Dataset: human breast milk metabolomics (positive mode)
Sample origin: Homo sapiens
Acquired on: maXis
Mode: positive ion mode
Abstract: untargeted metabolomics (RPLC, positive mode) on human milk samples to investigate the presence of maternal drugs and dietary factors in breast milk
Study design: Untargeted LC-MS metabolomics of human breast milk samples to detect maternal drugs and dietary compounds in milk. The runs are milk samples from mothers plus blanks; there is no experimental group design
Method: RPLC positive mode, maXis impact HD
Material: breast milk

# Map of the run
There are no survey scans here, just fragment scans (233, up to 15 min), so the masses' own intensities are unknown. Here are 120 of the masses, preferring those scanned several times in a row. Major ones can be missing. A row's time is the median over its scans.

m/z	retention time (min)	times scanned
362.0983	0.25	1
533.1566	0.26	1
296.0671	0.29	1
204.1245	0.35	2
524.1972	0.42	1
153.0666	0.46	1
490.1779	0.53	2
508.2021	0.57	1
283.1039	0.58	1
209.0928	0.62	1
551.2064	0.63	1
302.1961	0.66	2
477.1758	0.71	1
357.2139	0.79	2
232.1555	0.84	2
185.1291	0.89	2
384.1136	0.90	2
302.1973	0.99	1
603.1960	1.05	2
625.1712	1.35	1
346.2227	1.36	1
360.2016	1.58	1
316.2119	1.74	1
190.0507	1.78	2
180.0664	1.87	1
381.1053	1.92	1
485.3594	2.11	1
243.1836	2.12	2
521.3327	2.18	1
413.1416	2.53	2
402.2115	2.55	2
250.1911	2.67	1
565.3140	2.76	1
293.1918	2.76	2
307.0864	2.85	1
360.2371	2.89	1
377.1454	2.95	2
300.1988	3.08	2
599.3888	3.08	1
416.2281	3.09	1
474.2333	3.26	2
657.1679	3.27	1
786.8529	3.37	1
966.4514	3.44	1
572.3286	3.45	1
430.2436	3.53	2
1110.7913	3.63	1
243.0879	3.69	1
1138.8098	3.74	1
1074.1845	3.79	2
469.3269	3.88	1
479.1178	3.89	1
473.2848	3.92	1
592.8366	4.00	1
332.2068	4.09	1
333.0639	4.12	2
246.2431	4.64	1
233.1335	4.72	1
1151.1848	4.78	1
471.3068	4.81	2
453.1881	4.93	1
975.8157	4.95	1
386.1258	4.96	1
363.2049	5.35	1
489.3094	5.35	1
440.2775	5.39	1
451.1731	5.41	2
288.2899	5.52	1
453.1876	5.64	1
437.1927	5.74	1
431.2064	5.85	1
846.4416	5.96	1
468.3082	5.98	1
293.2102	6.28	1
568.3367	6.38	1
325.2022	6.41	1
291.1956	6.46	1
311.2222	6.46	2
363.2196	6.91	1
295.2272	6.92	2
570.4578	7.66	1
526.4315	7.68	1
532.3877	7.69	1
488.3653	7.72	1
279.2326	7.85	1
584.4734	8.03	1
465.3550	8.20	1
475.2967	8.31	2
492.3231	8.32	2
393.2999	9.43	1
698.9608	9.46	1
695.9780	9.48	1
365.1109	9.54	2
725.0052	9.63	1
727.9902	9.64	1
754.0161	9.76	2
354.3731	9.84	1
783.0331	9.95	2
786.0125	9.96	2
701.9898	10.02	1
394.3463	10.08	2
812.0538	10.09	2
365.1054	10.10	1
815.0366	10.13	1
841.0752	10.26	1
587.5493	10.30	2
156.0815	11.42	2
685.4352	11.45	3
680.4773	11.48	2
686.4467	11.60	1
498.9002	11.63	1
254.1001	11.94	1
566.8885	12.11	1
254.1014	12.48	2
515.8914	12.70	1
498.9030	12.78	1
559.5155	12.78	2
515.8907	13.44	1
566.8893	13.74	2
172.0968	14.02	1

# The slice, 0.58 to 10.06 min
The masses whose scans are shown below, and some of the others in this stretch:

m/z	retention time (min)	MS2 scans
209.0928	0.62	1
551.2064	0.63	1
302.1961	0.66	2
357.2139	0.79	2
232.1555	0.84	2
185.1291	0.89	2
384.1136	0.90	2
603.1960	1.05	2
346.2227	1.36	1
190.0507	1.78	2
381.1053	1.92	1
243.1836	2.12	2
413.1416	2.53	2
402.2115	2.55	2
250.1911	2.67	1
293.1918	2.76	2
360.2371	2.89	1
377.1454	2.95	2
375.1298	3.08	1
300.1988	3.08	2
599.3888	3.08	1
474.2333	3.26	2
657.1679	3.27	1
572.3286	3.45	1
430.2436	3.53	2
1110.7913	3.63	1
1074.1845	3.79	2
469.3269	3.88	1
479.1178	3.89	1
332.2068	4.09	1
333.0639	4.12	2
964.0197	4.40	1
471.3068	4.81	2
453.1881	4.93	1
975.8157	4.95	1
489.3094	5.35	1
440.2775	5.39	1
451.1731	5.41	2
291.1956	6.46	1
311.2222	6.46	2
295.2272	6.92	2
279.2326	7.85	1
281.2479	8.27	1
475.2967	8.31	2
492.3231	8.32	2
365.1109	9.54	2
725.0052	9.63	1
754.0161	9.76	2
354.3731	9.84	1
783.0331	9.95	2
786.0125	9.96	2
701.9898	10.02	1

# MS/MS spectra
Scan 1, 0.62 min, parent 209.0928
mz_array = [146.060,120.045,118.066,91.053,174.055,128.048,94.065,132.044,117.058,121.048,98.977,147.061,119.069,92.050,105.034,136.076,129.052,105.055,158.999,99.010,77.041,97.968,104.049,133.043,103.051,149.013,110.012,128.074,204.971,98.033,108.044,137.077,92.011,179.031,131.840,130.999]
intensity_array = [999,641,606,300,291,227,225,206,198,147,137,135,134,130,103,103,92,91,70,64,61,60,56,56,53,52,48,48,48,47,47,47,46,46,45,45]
C10H12N2O3, [M+H]+: Kynurenine or an isomer (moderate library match). Nc1ccccc1C(=O)CC(N)C(=O)O.
Annotated peaks: 92.050: C6H6N+; 94.065: C6H8N+; 99.010: C4H3O3+; 104.049: C7H6N+; 118.066: C8H8N+; 120.045: C7H6NO+; 128.048: C9H6N+; 132.044: C8H6NO+; 136.076: C8H10NO+; 146.060: C9H8NO+; 174.055: C10H8NO2+

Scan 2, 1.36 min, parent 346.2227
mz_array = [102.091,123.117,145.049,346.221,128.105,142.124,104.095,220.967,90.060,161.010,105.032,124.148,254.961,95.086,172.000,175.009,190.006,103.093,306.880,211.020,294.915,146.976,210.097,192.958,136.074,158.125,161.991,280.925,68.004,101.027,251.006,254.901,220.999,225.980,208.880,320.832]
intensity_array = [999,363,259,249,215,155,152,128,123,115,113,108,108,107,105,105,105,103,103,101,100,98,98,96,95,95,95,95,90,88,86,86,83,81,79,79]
Low-mass fragments fit 142.124 C8H16NO+, 123.117 C9H15+, 95.086 C7H11+. Ranked ion formulas (unconfirmed): C17H32NO6+, score 0.36. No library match.

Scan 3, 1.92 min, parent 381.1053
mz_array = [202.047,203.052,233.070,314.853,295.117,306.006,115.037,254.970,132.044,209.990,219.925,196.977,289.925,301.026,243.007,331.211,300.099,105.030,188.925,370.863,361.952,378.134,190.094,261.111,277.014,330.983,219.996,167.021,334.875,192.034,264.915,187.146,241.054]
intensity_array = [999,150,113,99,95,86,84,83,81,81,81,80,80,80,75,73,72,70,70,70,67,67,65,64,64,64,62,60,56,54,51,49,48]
Likely Hippuric acid, O=C(O)CNC(=O)c1ccccc1 (C9H9NO3, [2M+Na]+). Likely class: Benzene and substituted derivatives. This ion alone may not settle the call.
Annotated peaks: 115.037: C3H8NaO3+; 202.047: C9H9NNaO3+

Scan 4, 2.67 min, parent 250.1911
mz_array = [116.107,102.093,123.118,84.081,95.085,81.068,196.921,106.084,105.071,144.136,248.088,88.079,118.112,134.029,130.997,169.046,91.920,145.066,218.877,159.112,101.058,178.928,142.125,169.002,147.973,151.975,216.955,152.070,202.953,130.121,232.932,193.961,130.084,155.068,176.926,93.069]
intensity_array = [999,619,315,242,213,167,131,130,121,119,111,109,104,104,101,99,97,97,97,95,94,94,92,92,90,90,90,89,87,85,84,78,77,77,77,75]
Low-mass fragments fit 123.118 C9H15+, 84.081 C5H10N+. Often a marker: 84.081 (lysine or pipecolate immonium); isomers are possible. Ranked ion formulas (unconfirmed): C14H24N3O+, score 0.17. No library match.

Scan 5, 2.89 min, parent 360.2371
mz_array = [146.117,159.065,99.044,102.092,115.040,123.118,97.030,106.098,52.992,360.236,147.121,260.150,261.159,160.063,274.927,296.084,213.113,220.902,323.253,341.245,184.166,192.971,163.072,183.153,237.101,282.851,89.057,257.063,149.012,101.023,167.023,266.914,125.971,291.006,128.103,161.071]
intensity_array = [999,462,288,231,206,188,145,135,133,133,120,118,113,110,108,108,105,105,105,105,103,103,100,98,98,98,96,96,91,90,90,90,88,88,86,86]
Low-mass fragments fit 123.118 C9H15+, 106.098 C3H12N3O+. Ranked ion formulas (unconfirmed): C18H34NO6+, score 0.39. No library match.

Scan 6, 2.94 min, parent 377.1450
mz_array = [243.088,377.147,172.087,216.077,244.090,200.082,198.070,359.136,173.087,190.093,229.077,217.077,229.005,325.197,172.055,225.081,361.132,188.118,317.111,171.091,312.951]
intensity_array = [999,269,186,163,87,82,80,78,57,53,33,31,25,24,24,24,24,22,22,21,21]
C17H20N4O6, seen as [M+H]+; assigned to Riboflavin, Cc1cc2nc3c(=O)[nH]c(=O)nc-3n(CC(O)C(O)C(O)CO)c2cc1C. Likely class: Pteridines and derivatives.
Ranked candidates for C17H20N4O6 [M+H]+: Riboflavin, Cc1cc2nc3c(=O)[nH]c(=O)nc-3n(CC(O)C(O)C(O)CO)c2cc1C, p=92%; other, p=8%
Annotated peaks: 172.087: C10H10N3+; 200.082: C11H10N3O+; 216.077: C11H10N3O2+; 359.136: C17H19N4O5+; 377.147: C17H21N4O6+ precursor

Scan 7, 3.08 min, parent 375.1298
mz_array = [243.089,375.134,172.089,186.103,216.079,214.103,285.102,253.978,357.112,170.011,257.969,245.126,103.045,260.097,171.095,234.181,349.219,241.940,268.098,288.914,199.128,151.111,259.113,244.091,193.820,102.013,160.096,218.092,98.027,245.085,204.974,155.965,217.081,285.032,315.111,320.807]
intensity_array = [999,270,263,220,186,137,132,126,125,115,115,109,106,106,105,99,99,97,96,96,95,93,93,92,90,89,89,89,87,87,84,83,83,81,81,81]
C17H19N4O6+; most likely C17H18N4O6 as [M+H]+. No structure assigned. Likely class: Pteridines and derivatives. This scan alone may not settle the call.
Ranked candidates for C17H18N4O6 [M+H]+: Cc1cc2nc3c(=O)[nH]c(=O)nc-3n(CC(O)C(O)C(=O)CO)c2cc1C, p=24%; Cc1cc2nc3c(=O)[nH]c(=O)nc-3n(CC3OC(O)C(O)C3O)c2cc1C, p=6%; other, p=70%
Annotated peaks: 160.096: C7H14NO3+; 186.103: C11H12N3+; 218.092: C11H12N3O2+; 243.089: C12H11N4O2+; 268.098: C16H14NO3+; 315.111: C15H15N4O4+; 375.134: C17H19N4O6+ precursor

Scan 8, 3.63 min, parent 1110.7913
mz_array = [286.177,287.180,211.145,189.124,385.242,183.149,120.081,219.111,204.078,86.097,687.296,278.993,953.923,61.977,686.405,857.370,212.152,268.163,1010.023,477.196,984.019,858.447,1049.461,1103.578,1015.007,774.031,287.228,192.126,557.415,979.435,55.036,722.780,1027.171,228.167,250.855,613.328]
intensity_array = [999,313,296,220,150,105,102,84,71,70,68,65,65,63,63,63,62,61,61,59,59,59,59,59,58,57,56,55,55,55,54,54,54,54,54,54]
Low-mass fragments fit 120.081 C8H10N+, 86.097 C5H12N+. No formula scored well. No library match.

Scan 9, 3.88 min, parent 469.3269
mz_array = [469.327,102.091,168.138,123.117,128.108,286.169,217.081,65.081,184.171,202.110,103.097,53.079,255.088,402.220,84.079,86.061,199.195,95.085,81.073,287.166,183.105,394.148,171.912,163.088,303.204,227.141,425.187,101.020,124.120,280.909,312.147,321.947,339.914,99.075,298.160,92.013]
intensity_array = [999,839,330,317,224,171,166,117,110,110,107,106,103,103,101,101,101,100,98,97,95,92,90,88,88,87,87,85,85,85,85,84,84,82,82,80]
Low-mass fragments fit 123.117 C9H15+, 86.061 C4H8NO+. No formula scored well. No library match.

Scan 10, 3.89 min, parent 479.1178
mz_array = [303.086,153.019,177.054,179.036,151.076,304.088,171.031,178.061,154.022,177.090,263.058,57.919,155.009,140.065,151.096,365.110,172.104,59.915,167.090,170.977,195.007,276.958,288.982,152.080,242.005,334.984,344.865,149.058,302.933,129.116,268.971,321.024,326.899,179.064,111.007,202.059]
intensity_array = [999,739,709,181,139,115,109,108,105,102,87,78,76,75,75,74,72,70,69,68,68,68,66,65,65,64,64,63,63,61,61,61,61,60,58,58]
Ion formula C22H23O12+; adduct and structure open.
Annotated peaks: 111.007: C5H3O3+; 151.076: C9H11O2+; 151.096: C6H15O4+; 153.019: C7H5O4+; 167.090: C6H15O5+; 171.031: C7H7O5+; 177.054: C10H9O3+; 177.090: C11H13O2+; 179.036: C9H7O4+; 263.058: C13H11O6+; 288.982: C9H5O11+; 303.086: C16H15O6+; 321.024: C14H9O9+

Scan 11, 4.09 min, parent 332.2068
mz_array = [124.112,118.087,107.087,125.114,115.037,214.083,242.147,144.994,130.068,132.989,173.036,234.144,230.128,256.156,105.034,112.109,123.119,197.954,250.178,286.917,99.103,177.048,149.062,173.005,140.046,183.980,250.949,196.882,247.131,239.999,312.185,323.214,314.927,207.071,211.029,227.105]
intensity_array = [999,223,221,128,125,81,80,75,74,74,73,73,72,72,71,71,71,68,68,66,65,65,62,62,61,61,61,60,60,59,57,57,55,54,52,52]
Low-mass fragments fit 118.087 C5H12NO2+, 107.087 C8H11+. No formula scored well. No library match.

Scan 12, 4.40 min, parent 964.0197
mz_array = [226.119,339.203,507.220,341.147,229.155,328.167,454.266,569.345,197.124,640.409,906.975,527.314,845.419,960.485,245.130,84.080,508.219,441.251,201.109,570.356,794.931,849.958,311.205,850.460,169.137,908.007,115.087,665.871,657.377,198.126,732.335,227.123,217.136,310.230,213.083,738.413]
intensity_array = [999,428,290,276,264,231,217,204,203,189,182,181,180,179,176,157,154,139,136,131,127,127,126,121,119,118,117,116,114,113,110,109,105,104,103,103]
Low-mass fragments fit 115.087 C5H11N2O+, 84.080 C5H10N+. Often a marker: 84.080 (lysine or pipecolate immonium); isomers are possible. No formula scored well. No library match.

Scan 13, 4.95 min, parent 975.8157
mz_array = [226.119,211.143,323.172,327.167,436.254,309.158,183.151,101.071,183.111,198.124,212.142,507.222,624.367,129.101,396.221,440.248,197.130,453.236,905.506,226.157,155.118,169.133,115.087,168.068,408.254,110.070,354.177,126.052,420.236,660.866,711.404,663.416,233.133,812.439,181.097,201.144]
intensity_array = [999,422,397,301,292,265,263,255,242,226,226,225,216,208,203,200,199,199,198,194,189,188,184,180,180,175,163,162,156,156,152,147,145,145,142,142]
Low-mass fragments fit 115.087 C5H11N2O+, 101.071 C4H9N2O+. No formula scored well. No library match.

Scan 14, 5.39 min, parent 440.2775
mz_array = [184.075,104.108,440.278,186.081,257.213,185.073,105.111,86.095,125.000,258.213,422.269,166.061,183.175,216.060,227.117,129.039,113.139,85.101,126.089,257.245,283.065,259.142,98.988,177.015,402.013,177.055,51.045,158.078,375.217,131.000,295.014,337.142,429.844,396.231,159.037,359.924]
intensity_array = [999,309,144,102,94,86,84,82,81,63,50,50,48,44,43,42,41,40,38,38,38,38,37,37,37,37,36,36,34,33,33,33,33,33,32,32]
[M+H]+ of LPC 12:0, C20H42NO7P (rule-based lipid annotation). The spectrum gives chain length, not branching or attachment site.
Annotated peaks: 104.108: C5H14NO+; 125.000: C2H6O4P+; 183.175: C12H23O+; 257.213: C15H29O3+; 422.269: C20H41NO6P+; 440.278: C20H43NO7P+ precursor

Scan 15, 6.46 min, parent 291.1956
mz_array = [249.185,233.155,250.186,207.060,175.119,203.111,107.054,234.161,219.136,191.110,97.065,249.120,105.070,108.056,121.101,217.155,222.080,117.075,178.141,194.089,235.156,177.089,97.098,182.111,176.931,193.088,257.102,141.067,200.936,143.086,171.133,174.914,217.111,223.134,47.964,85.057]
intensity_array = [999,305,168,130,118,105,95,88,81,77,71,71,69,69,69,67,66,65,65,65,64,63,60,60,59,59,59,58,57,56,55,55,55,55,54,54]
Tentative composition C18H27O3+.
Annotated peaks: 97.065: C6H9O+; 105.070: C8H9+; 121.101: C9H13+; 143.086: C11H11+; 193.088: C11H13O3+; 223.134: C13H19O3+; 233.155: C15H21O2+; 249.185: C16H25O2+

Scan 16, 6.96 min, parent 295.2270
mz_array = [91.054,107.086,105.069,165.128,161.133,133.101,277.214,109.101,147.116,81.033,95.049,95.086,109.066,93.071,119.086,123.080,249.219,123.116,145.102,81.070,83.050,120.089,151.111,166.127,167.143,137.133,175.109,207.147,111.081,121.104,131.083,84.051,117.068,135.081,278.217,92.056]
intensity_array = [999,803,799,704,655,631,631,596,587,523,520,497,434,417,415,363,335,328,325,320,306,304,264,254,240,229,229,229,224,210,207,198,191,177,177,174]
C18H31O3+; most likely C18H30O3 as [M+H]+. No structure assigned.
Annotated peaks: 81.033: C5H5O+; 81.070: C6H9+; 83.050: C5H7O+; 91.054: C7H7+; 93.071: C7H9+; 95.049: C6H7O+; 95.086: C7H11+; 105.069: C8H9+; 107.086: C8H11+; 109.066: C7H9O+; 109.101: C8H13+; 111.081: C7H11O+; 119.086: C9H11+; 123.080: C8H11O+; 123.116: C9H15+; 133.101: C10H13+; 135.081: C9H11O+; 137.133: C10H17+; 145.102: C11H13+; 147.116: C11H15+; 151.111: C10H15O+; 161.133: C12H17+; 165.128: C11H17O+; 167.143: C11H19O+; 277.214: C18H29O2+

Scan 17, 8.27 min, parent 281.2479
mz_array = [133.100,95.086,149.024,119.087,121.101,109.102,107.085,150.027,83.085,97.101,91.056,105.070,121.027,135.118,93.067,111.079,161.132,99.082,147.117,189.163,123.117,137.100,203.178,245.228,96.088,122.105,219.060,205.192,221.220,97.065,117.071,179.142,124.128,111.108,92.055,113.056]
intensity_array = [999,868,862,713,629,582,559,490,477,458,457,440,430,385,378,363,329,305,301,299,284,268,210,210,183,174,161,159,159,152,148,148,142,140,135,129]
Ion formula C18H33O2+; adduct and structure open.
Annotated peaks: 83.085: C6H11+; 91.056: C7H7+; 95.086: C7H11+; 97.065: C6H9O+; 97.101: C7H13+; 99.082: C6H11O+; 105.070: C8H9+; 107.085: C8H11+; 109.102: C8H13+; 117.071: C9H9+; 119.087: C9H11+; 121.101: C9H13+; 123.117: C9H15+; 133.100: C10H13+; 135.118: C10H15+; 147.117: C11H15+; 179.142: C12H19O+; 203.178: C15H23+; 245.228: C18H29+

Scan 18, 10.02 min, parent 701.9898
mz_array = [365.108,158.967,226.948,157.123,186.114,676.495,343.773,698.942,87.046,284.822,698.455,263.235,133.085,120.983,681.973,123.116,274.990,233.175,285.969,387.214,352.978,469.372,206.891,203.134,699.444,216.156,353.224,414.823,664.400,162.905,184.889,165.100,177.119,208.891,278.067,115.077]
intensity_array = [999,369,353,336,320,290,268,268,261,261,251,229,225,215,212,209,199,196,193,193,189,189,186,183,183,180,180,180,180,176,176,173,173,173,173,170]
Low-mass fragments fit 115.077 C6H11O2+, 87.046 C4H7O2+. No formula scored well. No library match.

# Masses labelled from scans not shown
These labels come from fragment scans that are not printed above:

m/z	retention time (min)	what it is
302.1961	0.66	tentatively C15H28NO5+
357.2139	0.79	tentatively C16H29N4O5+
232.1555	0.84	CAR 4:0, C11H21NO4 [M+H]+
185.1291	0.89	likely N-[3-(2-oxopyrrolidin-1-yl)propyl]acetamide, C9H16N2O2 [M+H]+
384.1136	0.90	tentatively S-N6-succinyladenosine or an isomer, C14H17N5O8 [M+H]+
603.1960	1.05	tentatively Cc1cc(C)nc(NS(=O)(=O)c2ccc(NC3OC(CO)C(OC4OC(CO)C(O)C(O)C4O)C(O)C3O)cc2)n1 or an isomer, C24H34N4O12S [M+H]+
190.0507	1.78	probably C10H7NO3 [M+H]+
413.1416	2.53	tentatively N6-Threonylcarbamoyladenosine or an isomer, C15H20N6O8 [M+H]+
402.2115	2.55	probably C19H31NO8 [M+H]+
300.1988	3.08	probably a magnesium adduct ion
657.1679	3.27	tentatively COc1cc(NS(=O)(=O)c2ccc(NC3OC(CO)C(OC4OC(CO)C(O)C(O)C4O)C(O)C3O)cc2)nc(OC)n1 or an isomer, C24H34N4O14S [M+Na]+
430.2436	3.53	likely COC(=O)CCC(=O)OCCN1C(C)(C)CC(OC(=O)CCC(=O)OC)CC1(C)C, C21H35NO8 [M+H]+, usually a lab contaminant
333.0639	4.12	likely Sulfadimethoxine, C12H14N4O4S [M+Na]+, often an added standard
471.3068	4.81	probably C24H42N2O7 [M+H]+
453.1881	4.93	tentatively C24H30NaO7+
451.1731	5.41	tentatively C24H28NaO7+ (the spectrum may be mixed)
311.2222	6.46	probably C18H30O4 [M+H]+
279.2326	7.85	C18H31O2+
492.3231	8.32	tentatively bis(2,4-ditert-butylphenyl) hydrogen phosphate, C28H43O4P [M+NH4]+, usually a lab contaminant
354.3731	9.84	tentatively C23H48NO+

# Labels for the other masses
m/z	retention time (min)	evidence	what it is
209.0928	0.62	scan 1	tentatively Kynurenine or an isomer, C10H12N2O3 [M+H]+
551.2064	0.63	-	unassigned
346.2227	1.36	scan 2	unassigned
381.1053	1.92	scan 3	likely Hippuric acid, C9H9NO3 [2M+Na]+
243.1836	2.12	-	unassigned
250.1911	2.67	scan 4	unassigned
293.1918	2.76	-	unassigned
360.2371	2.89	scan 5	unassigned
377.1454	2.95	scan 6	Riboflavin, C17H20N4O6 [M+H]+
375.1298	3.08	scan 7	probably C17H18N4O6 [M+H]+
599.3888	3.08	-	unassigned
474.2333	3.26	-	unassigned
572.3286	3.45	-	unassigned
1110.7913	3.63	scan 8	unassigned
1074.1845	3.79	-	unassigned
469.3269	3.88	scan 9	unassigned
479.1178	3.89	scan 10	C22H23O12+
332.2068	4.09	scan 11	unassigned
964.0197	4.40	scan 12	unassigned
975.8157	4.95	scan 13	unassigned
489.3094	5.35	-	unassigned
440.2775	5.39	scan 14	LPC 12:0, C20H42NO7P [M+H]+
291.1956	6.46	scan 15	tentatively C18H27O3+
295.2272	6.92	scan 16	probably C18H30O3 [M+H]+
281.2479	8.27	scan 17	C18H33O2+
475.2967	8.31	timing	probably [M+H]+ of the molecule that gives 492.3231 (C28H43O4P), usually a lab contaminant
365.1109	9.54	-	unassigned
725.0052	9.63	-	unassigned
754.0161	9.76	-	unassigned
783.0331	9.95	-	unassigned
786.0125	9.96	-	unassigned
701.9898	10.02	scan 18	unassigned

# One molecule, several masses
- At 8.32 min, 2 masses probably come from one molecule, tentatively bis(2,4-ditert-butylphenyl) hydrogen phosphate (C28H43O4P), usually a lab contaminant: 492.3231 [M+NH4]+ and 475.2967 [M+H]+.